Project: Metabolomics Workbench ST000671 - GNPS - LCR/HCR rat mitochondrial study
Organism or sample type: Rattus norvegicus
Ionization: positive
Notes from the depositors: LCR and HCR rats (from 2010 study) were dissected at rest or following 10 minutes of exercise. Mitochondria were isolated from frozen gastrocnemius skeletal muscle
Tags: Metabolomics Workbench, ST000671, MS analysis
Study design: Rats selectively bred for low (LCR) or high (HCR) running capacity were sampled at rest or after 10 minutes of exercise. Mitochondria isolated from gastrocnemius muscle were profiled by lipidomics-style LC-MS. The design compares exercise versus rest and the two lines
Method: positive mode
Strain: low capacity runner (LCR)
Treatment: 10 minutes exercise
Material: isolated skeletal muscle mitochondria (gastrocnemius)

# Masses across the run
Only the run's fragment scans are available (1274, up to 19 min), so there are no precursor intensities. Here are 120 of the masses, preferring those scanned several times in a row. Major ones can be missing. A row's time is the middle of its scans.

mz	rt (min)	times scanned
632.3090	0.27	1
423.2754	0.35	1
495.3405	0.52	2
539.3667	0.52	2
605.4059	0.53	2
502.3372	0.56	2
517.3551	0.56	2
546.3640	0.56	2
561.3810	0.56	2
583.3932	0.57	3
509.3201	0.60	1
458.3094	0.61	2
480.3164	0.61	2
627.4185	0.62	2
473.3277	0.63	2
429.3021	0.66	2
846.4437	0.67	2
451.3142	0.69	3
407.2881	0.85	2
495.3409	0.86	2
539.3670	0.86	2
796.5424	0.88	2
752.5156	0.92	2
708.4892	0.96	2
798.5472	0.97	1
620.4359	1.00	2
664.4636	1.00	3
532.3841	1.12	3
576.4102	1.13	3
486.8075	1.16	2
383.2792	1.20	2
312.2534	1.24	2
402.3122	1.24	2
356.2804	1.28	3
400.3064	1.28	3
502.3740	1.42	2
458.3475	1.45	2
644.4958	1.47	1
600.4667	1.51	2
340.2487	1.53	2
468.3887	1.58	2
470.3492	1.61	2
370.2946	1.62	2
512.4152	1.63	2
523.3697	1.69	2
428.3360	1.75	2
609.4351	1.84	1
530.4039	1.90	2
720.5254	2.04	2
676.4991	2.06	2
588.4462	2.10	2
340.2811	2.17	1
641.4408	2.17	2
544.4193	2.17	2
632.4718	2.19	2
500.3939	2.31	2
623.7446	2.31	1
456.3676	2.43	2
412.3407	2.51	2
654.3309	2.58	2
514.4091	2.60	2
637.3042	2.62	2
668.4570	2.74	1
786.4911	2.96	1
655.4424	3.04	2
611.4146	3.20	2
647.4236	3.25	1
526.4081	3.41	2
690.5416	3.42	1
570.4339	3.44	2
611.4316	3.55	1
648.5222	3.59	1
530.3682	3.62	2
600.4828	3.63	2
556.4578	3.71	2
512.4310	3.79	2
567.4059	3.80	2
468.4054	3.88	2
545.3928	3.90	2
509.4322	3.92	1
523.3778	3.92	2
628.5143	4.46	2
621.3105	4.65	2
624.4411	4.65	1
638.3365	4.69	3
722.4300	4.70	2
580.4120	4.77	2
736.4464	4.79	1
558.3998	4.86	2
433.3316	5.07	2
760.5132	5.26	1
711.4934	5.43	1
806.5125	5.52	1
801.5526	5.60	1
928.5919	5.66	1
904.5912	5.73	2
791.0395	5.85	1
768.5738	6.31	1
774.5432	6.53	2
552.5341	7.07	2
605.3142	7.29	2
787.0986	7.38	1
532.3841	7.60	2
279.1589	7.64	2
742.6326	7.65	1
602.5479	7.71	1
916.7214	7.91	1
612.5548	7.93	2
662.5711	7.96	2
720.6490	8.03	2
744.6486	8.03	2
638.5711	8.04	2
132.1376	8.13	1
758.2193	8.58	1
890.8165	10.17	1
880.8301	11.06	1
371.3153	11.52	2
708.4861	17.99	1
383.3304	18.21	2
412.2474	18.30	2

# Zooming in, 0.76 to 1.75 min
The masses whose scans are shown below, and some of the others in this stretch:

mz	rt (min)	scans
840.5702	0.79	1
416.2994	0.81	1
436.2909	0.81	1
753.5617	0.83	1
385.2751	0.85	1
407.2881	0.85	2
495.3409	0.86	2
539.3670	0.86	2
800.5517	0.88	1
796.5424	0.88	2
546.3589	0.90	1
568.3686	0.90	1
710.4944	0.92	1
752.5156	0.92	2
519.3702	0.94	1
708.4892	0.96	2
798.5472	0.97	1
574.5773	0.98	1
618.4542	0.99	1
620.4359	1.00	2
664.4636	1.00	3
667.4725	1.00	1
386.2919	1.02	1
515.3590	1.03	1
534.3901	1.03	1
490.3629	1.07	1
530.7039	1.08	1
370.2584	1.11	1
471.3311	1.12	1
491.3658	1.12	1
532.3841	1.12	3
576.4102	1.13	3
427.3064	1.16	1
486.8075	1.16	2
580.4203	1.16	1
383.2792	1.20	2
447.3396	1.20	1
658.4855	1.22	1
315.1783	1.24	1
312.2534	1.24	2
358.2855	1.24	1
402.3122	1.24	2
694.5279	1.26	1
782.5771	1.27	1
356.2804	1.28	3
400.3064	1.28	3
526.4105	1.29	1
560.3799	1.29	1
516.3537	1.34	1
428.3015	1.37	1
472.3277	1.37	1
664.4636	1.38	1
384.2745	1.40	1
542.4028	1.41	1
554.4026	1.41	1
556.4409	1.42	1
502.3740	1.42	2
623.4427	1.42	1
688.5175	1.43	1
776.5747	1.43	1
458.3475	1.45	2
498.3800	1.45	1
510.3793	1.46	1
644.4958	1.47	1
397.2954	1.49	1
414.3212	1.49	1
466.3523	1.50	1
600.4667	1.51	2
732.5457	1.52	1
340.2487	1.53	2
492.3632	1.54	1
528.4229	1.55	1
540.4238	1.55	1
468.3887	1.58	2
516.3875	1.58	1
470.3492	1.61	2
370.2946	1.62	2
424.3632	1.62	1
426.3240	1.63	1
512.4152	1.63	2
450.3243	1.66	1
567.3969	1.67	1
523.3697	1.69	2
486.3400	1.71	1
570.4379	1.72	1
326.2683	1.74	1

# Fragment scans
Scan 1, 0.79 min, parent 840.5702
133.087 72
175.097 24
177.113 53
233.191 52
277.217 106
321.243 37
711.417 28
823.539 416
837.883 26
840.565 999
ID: [M+NH4]+ of C42H78O15; best candidate, uncertain: Triton X-100.14, CC(C)(C)CC(C)(C)c1ccc(OCCOCCOCCOCCOCCOCCOCCOCCOCCOCCOCCOCCOCCOCCO)cc1.
Chance of each structure for C42H78O15 [M+NH4]+: Triton X-100.14, CC(C)(C)CC(C)(C)c1ccc(OCCOCCOCCOCCOCCOCCOCCOCCOCCOCCOCCOCCOCCOCCO)cc1 59%; CCCCCCCCc1ccc(OCCOCCOCCOCCOCCOCCOCCOCCOCCOCCOCCOCCOCCOCCO)cc1 6%; other 35%
Annotated peaks: 133.087: C6H13O3+; 175.097: C8H15O4+; 177.113: C8H17O4+; 233.191: C16H25O+; 277.217: C18H29O2+; 321.243: C20H33O3+; 711.417: C34H63O15+; 823.539: C42H79O15+; 840.565: C42H82NO15+ precursor

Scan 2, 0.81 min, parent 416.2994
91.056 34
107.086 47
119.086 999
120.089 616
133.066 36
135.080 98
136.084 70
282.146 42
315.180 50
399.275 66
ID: Small ions: 119.086 C9H11+.

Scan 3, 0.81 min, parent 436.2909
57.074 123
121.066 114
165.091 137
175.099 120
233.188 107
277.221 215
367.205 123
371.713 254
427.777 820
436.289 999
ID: Small ions: 121.066 C8H9O+.

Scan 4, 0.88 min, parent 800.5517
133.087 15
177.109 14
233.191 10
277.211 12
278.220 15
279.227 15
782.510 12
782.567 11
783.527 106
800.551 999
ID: Precursor loses NH3 to 783.527. Small ions: 133.087 C6H13O3+.

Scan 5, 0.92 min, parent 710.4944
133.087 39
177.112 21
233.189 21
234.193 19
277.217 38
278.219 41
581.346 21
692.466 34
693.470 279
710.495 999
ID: Ion formula probably C36H70NO12+. The selected precursor is its M+2 isotope peak.

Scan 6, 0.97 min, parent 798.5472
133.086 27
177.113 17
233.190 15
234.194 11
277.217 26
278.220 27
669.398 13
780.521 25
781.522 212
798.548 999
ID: Ion formula probably C40H78NO14+. The selected precursor is its M+2 isotope peak.

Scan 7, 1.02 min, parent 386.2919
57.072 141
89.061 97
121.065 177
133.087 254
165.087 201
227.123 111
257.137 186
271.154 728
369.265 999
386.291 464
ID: Formula candidates: C21H40NO5+, score 0.33. Precursor loses NH3 to 369.265. Small ions: 133.087 C6H13O3+. Commonly read as 133.087 (polyethylene glycol unit), though other structures fit.

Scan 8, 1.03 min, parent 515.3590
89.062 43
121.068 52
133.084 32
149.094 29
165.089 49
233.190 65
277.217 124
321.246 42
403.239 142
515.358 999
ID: Ion formula probably C28H51O8+. Another ion of the same compound would help confirm this.

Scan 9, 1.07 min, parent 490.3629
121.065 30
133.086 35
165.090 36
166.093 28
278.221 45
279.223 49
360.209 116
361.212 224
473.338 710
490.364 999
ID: Ion formula probably C26H50NO7+. The selected precursor is its M+2 isotope peak.

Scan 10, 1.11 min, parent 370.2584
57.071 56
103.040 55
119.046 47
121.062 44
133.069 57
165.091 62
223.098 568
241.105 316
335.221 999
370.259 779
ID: Ion formula probably C20H36NO5+.
Annotated peaks: 57.071: C4H9+; 103.040: C4H7O3+; 165.091: C10H13O2+; 335.221: C20H31O4+; 370.259: C20H36NO5+ precursor

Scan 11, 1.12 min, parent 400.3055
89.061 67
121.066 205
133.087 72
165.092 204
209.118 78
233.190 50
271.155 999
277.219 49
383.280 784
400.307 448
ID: [M+NH4]+ of C22H38O5; a weak lead is Triton X-45(n=4), CC(C)(C)CC(C)(C)c1ccc(OCCOCCOCCOCCO)cc1 or something close to it. Likely class: Benzene and substituted derivatives.
Chance of each structure for C22H38O5 [M+NH4]+: Triton X-45(n=4), CC(C)(C)CC(C)(C)c1ccc(OCCOCCOCCOCCO)cc1 47%; CCCCCC(C)(C)c1ccc(OCCOCCOCCOCCO)cc1 3%; other 50%
Annotated peaks: 121.066: C8H9O+; 165.092: C10H13O2+; 209.118: C12H17O3+; 271.155: C14H23O5+; 383.280: C22H39O5+; 400.307: C22H42NO5+ precursor

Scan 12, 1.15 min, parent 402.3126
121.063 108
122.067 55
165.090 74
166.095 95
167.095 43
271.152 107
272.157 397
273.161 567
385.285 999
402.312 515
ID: Ion formula probably C22H42NO5+. The selected precursor is its M+2 isotope peak.

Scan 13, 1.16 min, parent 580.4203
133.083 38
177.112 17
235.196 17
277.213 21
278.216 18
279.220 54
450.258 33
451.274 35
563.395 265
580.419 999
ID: Precursor loses NH3 to 563.395.

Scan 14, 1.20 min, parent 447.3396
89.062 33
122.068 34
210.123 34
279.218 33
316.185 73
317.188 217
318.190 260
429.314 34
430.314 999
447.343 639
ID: Formula candidates: C27H47N2OS+, score 0.35. Precursor loses NH3 to 430.314.

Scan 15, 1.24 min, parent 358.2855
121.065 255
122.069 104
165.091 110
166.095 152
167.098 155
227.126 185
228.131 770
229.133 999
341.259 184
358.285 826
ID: Ion formula probably C20H38NO4+. The selected precursor is its M+2 isotope peak.

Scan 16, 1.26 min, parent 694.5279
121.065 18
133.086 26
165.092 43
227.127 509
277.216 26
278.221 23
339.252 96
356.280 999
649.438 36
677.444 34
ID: Ion C40H72NO8+, likely [2M+NH4]+ of C20H34O4; structure open. Another ion of the same compound would help confirm this.
Annotated peaks: 165.092: C10H13O2+; 227.127: C12H19O4+; 339.252: C20H35O4+; 356.280: C20H38NO4+

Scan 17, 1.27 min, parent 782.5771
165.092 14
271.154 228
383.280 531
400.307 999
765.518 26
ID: Appears at about the same time as scan 11, and the two masses fit one molecule, C22H38O5, as [M+NH4]+ there and [2M+NH4]+ here. [2M+NH4]+ of C22H38O5, probably Triton X-45(n=4), CC(C)(C)CC(C)(C)c1ccc(OCCOCCOCCOCCO)cc1. Likely class: Benzene and substituted derivatives. Another ion of the same compound would help confirm this.
Annotated peaks: 271.154: C14H23O5+ from *c1ccc(OCCOCCOCCOCCO)cc1; 383.280: C22H39O5+; 400.307: C22H42NO5+

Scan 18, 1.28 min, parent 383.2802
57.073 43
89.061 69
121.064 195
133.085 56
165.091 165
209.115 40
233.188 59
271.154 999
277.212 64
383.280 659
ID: Comes out with scan 17, and together they fit one molecule, C22H38O5, as [2M+NH4]+ there and [M+H]+ here. [M+H]+ of C22H38O5, probably Triton X-45(n=4), CC(C)(C)CC(C)(C)c1ccc(OCCOCCOCCOCCO)cc1. Likely class: Benzene and substituted derivatives.
Chance of each structure for C22H38O5 [M+H]+: Triton X-45(n=4), CC(C)(C)CC(C)(C)c1ccc(OCCOCCOCCOCCO)cc1 76%; other 24%
Annotated peaks: 121.064: C8H9O+; 165.091: C10H13O2+; 271.154: C14H23O5+ from *c1ccc(OCCOCCOCCOCCO)cc1; 383.280: C22H39O5+ precursor

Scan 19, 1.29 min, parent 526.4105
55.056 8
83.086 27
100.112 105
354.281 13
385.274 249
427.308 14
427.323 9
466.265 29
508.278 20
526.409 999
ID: Small ions: 100.112 C6H14N+, 83.086 C6H11+.

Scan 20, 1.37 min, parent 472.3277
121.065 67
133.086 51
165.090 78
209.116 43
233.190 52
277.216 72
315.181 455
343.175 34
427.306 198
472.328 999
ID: Ion C25H46NO7+, likely [M+NH4]+ of C25H42O7; structure open. Likely class: Benzene and substituted derivatives.
Chance of each structure for C25H42O7 [M+NH4]+: CC(C)(C)CC(C)(C)c1ccc(OCCOCCOCCOCCOCCOC=O)cc1 (in silico) 19%; CCCCCCCCOCCOCCOCCOCCOCCOc1ccc(C=O)cc1 3%; other 78%
Annotated peaks: 121.065: C8H9O+; 165.090: C10H13O2+; 233.190: C16H25O+; 277.216: C18H29O2+; 315.181: C16H27O6+; 343.175: C17H27O7+; 427.306: C24H43O6+; 472.328: C25H46NO7+ precursor

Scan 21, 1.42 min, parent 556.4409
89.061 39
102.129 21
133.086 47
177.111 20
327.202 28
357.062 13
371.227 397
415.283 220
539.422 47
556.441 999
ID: [M+NH4]+ of C28H58O9; a weak lead is Octaethylene glycol monododecyl ether, CCCCCCCCCCCCOCCOCCOCCOCCOCCOCCOCCOCCO or something close to it. Likely class: Organooxygen compounds. This scan alone may not settle the call.
Annotated peaks: 133.086: C6H13O3+; 327.202: C14H31O8+; 371.227: C16H35O9+; 556.441: C28H62NO9+ precursor

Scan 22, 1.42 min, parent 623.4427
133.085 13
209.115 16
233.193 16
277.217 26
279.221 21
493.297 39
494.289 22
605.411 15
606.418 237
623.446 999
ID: Ion formula probably C38H59N2O5+.
Annotated peaks: 277.217: C18H29O2+; 493.297: C31H41O5+; 494.289: C30H40NO5+; 606.418: C38H56NO5+; 623.446: C38H59N2O5+ precursor

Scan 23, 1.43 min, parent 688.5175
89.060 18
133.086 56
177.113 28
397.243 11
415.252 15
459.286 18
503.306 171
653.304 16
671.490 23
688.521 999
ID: Ion C34H74NO12+, likely [M+NH4]+ of C34H70O12; structure open. Likely class: Organooxygen compounds. This scan alone may not settle the call.
Chance of each structure for C34H70O12 [M+NH4]+: CCCCCCCCCCCCOCCOCCOCCOCCOCCOCCOCCOCCOCCOCCOCCO 23%; other 77%
Annotated peaks: 89.060: C4H9O2+; 133.086: C6H13O3+; 177.113: C8H17O4+; 503.306: C22H47O12+; 688.521: C34H74NO12+ precursor

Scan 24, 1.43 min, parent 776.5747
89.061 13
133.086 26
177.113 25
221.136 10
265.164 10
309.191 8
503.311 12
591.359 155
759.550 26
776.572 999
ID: Ion C38H82NO14+, likely [M+NH4]+ of C38H78O14; structure open. Likely class: Organooxygen compounds.
Chance of each structure for C38H78O14 [M+NH4]+: CCCCCCCCCCCCOCCOCCOCCOCCOCCOCCOCCOCCOCCOCCOCCOCCOCCO 21%; other 79%
Annotated peaks: 89.061: C4H9O2+; 133.086: C6H13O3+; 177.113: C8H17O4+; 265.164: C12H25O6+; 309.191: C14H29O7+; 591.359: C26H55O14+; 759.550: C38H79O14+; 776.572: C38H82NO14+ precursor

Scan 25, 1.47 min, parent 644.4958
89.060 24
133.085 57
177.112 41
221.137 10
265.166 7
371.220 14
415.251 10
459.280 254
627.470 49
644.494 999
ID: [M+NH4]+ of C32H66O11; a weak lead is CCCCCCCCCCCCOCCOCCOCCOCCOCCOCCOCCOCCOCCOCCO or something close to it. Likely class: Organooxygen compounds.
Chance of each structure for C32H66O11 [M+NH4]+: CCCCCCCCCCCCOCCOCCOCCOCCOCCOCCOCCOCCOCCOCCO 35%; CCCCCCCCCCC(C)OCCOCCOCCOCCOCCOCCOCCOCCOCCOCCO (in silico) 3%; other 62%
Annotated peaks: 89.060: C4H9O2+; 133.085: C6H13O3+; 177.112: C8H17O4+; 459.280: C20H43O11+; 627.470: C32H67O11+; 644.494: C32H70NO11+ precursor

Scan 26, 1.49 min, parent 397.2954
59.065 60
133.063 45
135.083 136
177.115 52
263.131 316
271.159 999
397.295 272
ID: Ion formula probably C23H41O5+. Another ion of the same compound would help confirm this. Much of the strong signal is not assigned to this ion.

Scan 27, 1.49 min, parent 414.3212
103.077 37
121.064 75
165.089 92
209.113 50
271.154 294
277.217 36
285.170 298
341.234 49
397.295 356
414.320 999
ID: Ion C23H44NO5+, likely [M+NH4]+ of C23H40O5; structure open. Likely class: Benzene and substituted derivatives.
Chance of each structure for C23H40O5 [M+NH4]+: COCCOCCOCCOCCOc1ccc(C(C)(C)CC(C)(C)C)cc1 (in silico) 19%; nonoxynol 4, CCCCCCCCCc1ccc(OCCOCCOCCOCCO)cc1 4%; other 77%
Annotated peaks: 121.064: C8H9O+; 271.154: C14H23O5+; 285.170: C15H25O5+; 341.234: C19H33O5+; 397.295: C23H41O5+; 414.320: C23H44NO5+ precursor

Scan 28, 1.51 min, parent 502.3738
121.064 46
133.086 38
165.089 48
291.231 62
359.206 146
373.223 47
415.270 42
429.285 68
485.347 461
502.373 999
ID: Ion C27H52NO7+, likely [M+NH4]+ of C27H48O7; structure open. Likely class: Benzene and substituted derivatives.
Chance of each structure for C27H48O7 [M+NH4]+: CCCCCCC(C)(C)c1ccc(OCCOCCOCCOCCOCCOCCO)cc1 13%; CCCCCCCCCc1ccc(OCCOCCOCCOCCOCCOCCO)cc1 12%; other 75%
Annotated peaks: 121.064: C8H9O+; 359.206: C18H31O7+; 373.223: C19H33O7+; 415.270: C22H39O7+; 429.285: C23H41O7+; 485.347: C27H49O7+; 502.373: C27H52NO7+ precursor

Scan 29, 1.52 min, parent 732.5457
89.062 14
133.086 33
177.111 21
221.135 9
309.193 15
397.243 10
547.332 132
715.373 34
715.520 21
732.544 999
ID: Ion C36H78NO13+, likely [M+NH4]+ of C36H74O13; structure open. Likely class: Organooxygen compounds.
Chance of each structure for C36H74O13 [M+NH4]+: CCCCCCCCCCCCOCCOCCOCCOCCOCCOCCOCCOCCOCCOCCOCCOCCO 35%; CCCCCCCCCCC(C)OCCOCCOCCOCCOCCOCCOCCOCCOCCOCCOCCOCCO (in silico) 4%; other 61%
Annotated peaks: 133.086: C6H13O3+; 309.193: C14H29O7+; 397.243: C18H37O9+; 547.332: C24H51O13+; 715.520: C36H75O13+; 732.544: C36H78NO13+ precursor

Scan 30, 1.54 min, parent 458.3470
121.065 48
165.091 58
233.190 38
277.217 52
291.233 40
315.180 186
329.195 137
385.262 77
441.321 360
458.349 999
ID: [M+NH4]+ of C25H44O6; best candidate, uncertain: COCCOCCOCCOCCOCCOc1ccc(C(C)(C)CC(C)(C)C)cc1. Likely class: Benzene and substituted derivatives.
Chance of each structure for C25H44O6 [M+NH4]+: COCCOCCOCCOCCOCCOc1ccc(C(C)(C)CC(C)(C)C)cc1 56%; CCCCCCC(C)(C)c1ccc(OCCOCCOCCOCCOCCO)cc1 4%; CCC(C)(C)CC(C)(C)c1ccc(OCCOCCOCCOCCOCCO)cc1 (in silico) 3%; other 37%
Annotated peaks: 121.065: C8H9O+; 165.091: C10H13O2+; 233.190: C16H25O+; 315.180: C16H27O6+; 329.195: C17H29O6+; 441.321: C25H45O6+; 458.349: C25H48NO6+ precursor

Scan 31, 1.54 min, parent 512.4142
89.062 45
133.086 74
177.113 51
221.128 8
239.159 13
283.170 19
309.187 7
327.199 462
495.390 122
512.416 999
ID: Formula candidates: C30H58NO3S+, score 0.16. Precursor loses NH3 to 495.390. Small ions: 133.086 C6H13O3+. Commonly read as 133.086 (polyethylene glycol unit), though other structures fit.

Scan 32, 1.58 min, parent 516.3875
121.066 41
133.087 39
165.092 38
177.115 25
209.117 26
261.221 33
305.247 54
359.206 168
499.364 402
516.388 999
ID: Ion C28H54NO7+, likely [M+NH4]+ of C28H50O7; structure open. Likely class: Benzene and substituted derivatives.
Chance of each structure for C28H50O7 [M+NH4]+: CCCCCCCCCCc1ccc(OCCOCCOCCOCCOCCOCCO)cc1 8%; CCCCCCCC(C)(C)c1ccc(OCCOCCOCCOCCOCCOCCO)cc1 (in silico) 3%; other 89%
Annotated peaks: 121.066: C8H9O+; 165.092: C10H13O2+; 209.117: C12H17O3+; 261.221: C18H29O+; 359.206: C18H31O7+; 499.364: C28H51O7+; 516.388: C28H54NO7+ precursor

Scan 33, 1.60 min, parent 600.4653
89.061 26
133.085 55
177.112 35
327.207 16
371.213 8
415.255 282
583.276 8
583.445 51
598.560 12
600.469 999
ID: [M+NH4]+ of C30H62O10; a weak lead is Polidocanol, CCCCCCCCCCCCOCCOCCOCCOCCOCCOCCOCCOCCOCCO or something close to it. Likely class: Organooxygen compounds. This scan alone may not settle the call.
Chance of each structure for C30H62O10 [M+NH4]+: Polidocanol, CCCCCCCCCCCCOCCOCCOCCOCCOCCOCCOCCOCCOCCO 48%; CCCCCCCCCCC(C)OCCOCCOCCOCCOCCOCCOCCOCCOCCO (in silico) 3%; other 49%
Annotated peaks: 177.112: C8H17O4+; 415.255: C18H39O10+; 583.445: C30H63O10+; 600.469: C30H66NO10+ precursor

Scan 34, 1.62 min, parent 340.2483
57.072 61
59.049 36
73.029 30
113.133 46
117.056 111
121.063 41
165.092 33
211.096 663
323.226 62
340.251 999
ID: Formula candidates: C19H34NO4+, score 0.82. Assuming C19H34NO4+: assigned product ions: 211.096 C11H15O4+, 165.092 C10H13O2+, 113.133 C8H17+, 73.029 C3H5O2+, 59.049 C3H7O+.

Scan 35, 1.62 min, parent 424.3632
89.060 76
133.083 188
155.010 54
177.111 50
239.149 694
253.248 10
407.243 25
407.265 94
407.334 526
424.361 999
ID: The ion is C22H50NO6+. This scan alone may not settle the call.

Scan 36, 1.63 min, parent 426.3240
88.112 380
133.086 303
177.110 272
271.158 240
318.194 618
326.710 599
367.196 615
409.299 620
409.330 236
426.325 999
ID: Precursor loses NH3 to 409.299. Small ions: 133.086 C6H13O3+, 88.112 C5H14N+. Commonly read as 133.086 (polyethylene glycol unit), though other structures fit.

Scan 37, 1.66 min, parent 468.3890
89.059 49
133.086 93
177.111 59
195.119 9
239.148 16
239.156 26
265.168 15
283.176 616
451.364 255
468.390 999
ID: Ion C24H54NO7+, likely [M+NH4]+ of C24H50O7; structure open.
Chance of each structure for C24H50O7 [M+NH4]+: Hexaethylene glycol monododecyl ether, CCCCCCCCCCCCOCCOCCOCCOCCOCCOCCO 45%; CCCCCCCCCCC(C)OCCOCCOCCOCCOCCOCCO (in silico) 4%; CCCCCCCC(CCCC)OCCOCCOCCOCCOCCOCCO 3%; other 48%
Annotated peaks: 283.176: C12H27O7+; 451.364: C24H51O7+; 468.390: C24H54NO7+ precursor

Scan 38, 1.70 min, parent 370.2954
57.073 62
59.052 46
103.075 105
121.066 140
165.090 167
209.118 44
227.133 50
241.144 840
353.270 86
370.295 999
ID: [M+NH4]+ of C21H36O4, probably COCCOCCOCCOc1ccc(C(C)(C)CC(C)(C)C)cc1.
Chance of each structure for C21H36O4 [M+NH4]+: COCCOCCOCCOc1ccc(C(C)(C)CC(C)(C)C)cc1 75%; other 25%
Annotated peaks: 103.075: C5H11O2+ from *CCOCCOC; 121.066: C8H9O+; 165.090: C10H13O2+; 241.144: C13H21O4+ from *c1ccc(OCCOCCOCCOC)cc1; 353.270: C21H37O4+; 370.295: C21H40NO4+ precursor

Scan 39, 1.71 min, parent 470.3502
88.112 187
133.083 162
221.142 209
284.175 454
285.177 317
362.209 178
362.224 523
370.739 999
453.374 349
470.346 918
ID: Small ions: 88.112 C5H14N+.

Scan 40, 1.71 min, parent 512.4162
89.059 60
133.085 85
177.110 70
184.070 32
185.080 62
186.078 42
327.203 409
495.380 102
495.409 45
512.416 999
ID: Ion C26H58NO8+, likely [M+NH4]+ of C26H54O8; structure open. Likely class: Organooxygen compounds. This scan alone may not settle the call.
Chance of each structure for C26H54O8 [M+NH4]+: Dodecylheptaglycol, CCCCCCCCCCCCOCCOCCOCCOCCOCCOCCOCCO 14%; CCCCCCCCCCC(C)OCCOCCOCCOCCOCCOCCOCCO (in silico) 6%; CCCCCCCC(CCCC)OCCOCCOCCOCCOCCOCCOCCO 5%; other 75%
Annotated peaks: 89.059: C4H9O2+; 185.080: C9H13O4+; 327.203: C14H31O8+; 512.416: C26H58NO8+ precursor

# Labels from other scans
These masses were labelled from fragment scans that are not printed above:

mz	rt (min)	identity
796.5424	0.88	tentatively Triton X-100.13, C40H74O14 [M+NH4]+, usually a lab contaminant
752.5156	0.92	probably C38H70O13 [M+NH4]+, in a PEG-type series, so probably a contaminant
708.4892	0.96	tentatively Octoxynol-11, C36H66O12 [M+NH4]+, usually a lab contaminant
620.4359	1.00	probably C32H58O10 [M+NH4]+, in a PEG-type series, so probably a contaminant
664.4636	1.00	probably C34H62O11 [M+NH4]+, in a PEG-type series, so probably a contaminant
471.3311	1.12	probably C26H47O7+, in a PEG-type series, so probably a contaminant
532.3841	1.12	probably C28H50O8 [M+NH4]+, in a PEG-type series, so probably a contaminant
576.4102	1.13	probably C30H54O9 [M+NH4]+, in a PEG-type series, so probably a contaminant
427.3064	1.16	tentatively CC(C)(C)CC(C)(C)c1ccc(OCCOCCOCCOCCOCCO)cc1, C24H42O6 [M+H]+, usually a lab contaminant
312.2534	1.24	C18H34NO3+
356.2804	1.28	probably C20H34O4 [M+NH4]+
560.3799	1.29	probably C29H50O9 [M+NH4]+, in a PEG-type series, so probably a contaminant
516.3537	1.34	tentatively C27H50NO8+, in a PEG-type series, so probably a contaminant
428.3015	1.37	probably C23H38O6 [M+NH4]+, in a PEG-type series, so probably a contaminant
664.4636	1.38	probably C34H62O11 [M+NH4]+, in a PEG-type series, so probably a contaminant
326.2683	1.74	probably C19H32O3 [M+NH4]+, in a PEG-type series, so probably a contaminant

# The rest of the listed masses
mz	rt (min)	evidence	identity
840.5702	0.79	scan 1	tentatively Triton X-100.14, C42H78O15 [M+NH4]+, usually a lab contaminant
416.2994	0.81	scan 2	unassigned
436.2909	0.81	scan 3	unassigned
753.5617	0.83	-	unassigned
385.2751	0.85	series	probably a PEG-type polymer or detergent, one of a series with steps of C2H4O
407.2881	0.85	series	probably a PEG-type polymer or detergent, one of a series with steps of C2H4O
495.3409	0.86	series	probably a PEG-type polymer or detergent, one of a series with steps of C2H4O
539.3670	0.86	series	probably a PEG-type polymer or detergent, one of a series with steps of C2H4O
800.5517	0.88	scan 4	unassigned
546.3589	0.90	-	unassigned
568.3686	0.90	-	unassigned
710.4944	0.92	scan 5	perhaps an isotope peak of C36H70NO12+
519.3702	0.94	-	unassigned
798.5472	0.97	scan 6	perhaps an isotope peak of C40H78NO14+
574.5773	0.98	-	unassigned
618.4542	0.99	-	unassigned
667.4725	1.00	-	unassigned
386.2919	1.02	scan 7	unassigned
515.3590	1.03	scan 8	tentatively C28H51O8+, in a PEG-type series, so probably a contaminant
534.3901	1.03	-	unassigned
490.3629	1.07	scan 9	perhaps an isotope peak of C26H50NO7+
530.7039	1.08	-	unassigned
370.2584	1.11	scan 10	tentatively C20H36NO5+, in a PEG-type series, so probably a contaminant
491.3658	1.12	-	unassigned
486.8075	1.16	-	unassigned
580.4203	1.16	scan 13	unassigned
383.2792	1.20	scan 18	likely Triton X-45(n=4), C22H38O5 [M+H]+, usually a lab contaminant
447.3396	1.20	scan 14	unassigned
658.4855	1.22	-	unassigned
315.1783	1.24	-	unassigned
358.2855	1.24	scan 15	perhaps an isotope peak of C20H38NO4+
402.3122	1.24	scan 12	perhaps an isotope peak of C22H42NO5+
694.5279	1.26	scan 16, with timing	probably [2M+NH4]+ of the molecule that gives 356.2804 (C20H34O4)
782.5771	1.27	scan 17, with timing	probably [2M+NH4]+ of the molecule that gives 383.2792 (likely Triton X-45(n=4)), usually a lab contaminant
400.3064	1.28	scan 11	tentatively Triton X-45(n=4) or an isomer, C22H38O5 [M+NH4]+, usually a lab contaminant
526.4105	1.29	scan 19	unassigned
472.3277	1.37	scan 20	probably C25H42O7 [M+NH4]+, in a PEG-type series, so probably a contaminant
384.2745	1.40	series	probably a PEG-type polymer or detergent, one of a series with steps of C2H4O
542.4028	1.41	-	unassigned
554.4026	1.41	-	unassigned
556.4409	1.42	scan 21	tentatively Octaethylene glycol monododecyl ether or an isomer, C28H58O9 [M+NH4]+, usually a lab contaminant
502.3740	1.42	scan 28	probably C27H48O7 [M+NH4]+, in a PEG-type series, so probably a contaminant
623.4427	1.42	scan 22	tentatively C38H59N2O5+
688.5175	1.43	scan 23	probably C34H70O12 [M+NH4]+
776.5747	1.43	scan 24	probably C38H78O14 [M+NH4]+
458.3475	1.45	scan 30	tentatively COCCOCCOCCOCCOCCOc1ccc(C(C)(C)CC(C)(C)C)cc1, C25H44O6 [M+NH4]+, usually a lab contaminant
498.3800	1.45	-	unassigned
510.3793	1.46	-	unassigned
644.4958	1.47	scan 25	tentatively CCCCCCCCCCCCOCCOCCOCCOCCOCCOCCOCCOCCOCCOCCO or an isomer, C32H66O11 [M+NH4]+, usually a lab contaminant
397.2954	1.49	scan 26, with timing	probably [M+H]+ of the molecule that gives 414.3212 (C23H40O5), in a PEG-type series, so probably a contaminant
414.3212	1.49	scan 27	probably C23H40O5 [M+NH4]+, in a PEG-type series, so probably a contaminant
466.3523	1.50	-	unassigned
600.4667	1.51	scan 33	tentatively Polidocanol or an isomer, C30H62O10 [M+NH4]+, usually a lab contaminant
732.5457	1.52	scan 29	probably C36H74O13 [M+NH4]+
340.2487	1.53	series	probably a PEG-type polymer or detergent, one of a series with steps of C2H4O
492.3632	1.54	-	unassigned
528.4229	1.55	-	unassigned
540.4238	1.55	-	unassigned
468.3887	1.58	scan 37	probably C24H50O7 [M+NH4]+, in a PEG-type series, so probably a contaminant
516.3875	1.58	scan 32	probably C28H50O7 [M+NH4]+
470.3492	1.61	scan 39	unassigned
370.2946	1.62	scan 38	likely COCCOCCOCCOc1ccc(C(C)(C)CC(C)(C)C)cc1, C21H36O4 [M+NH4]+, usually a lab contaminant
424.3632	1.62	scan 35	probably C22H50NO6+, in a PEG-type series, so probably a contaminant
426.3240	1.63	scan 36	unassigned
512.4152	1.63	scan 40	probably C26H54O8 [M+NH4]+, in a PEG-type series, so probably a contaminant
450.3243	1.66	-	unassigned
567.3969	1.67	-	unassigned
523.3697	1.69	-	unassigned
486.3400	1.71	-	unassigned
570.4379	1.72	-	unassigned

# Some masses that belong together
- At 1.20 min, 2 masses probably come from one molecule, likely Triton X-45(n=4) (C22H38O5), usually a lab contaminant: 383.2792 [M+H]+ and 782.5771 [2M+NH4]+.
- At 1.28 min, 2 masses probably come from one molecule, C20H34O4: 356.2804 [M+NH4]+ and 694.5279 [2M+NH4]+.
- At 1.49 min, 2 masses probably come from one molecule, C23H40O5, in a PEG-type series, so probably a contaminant: 414.3212 [M+NH4]+ and 397.2954 [M+H]+.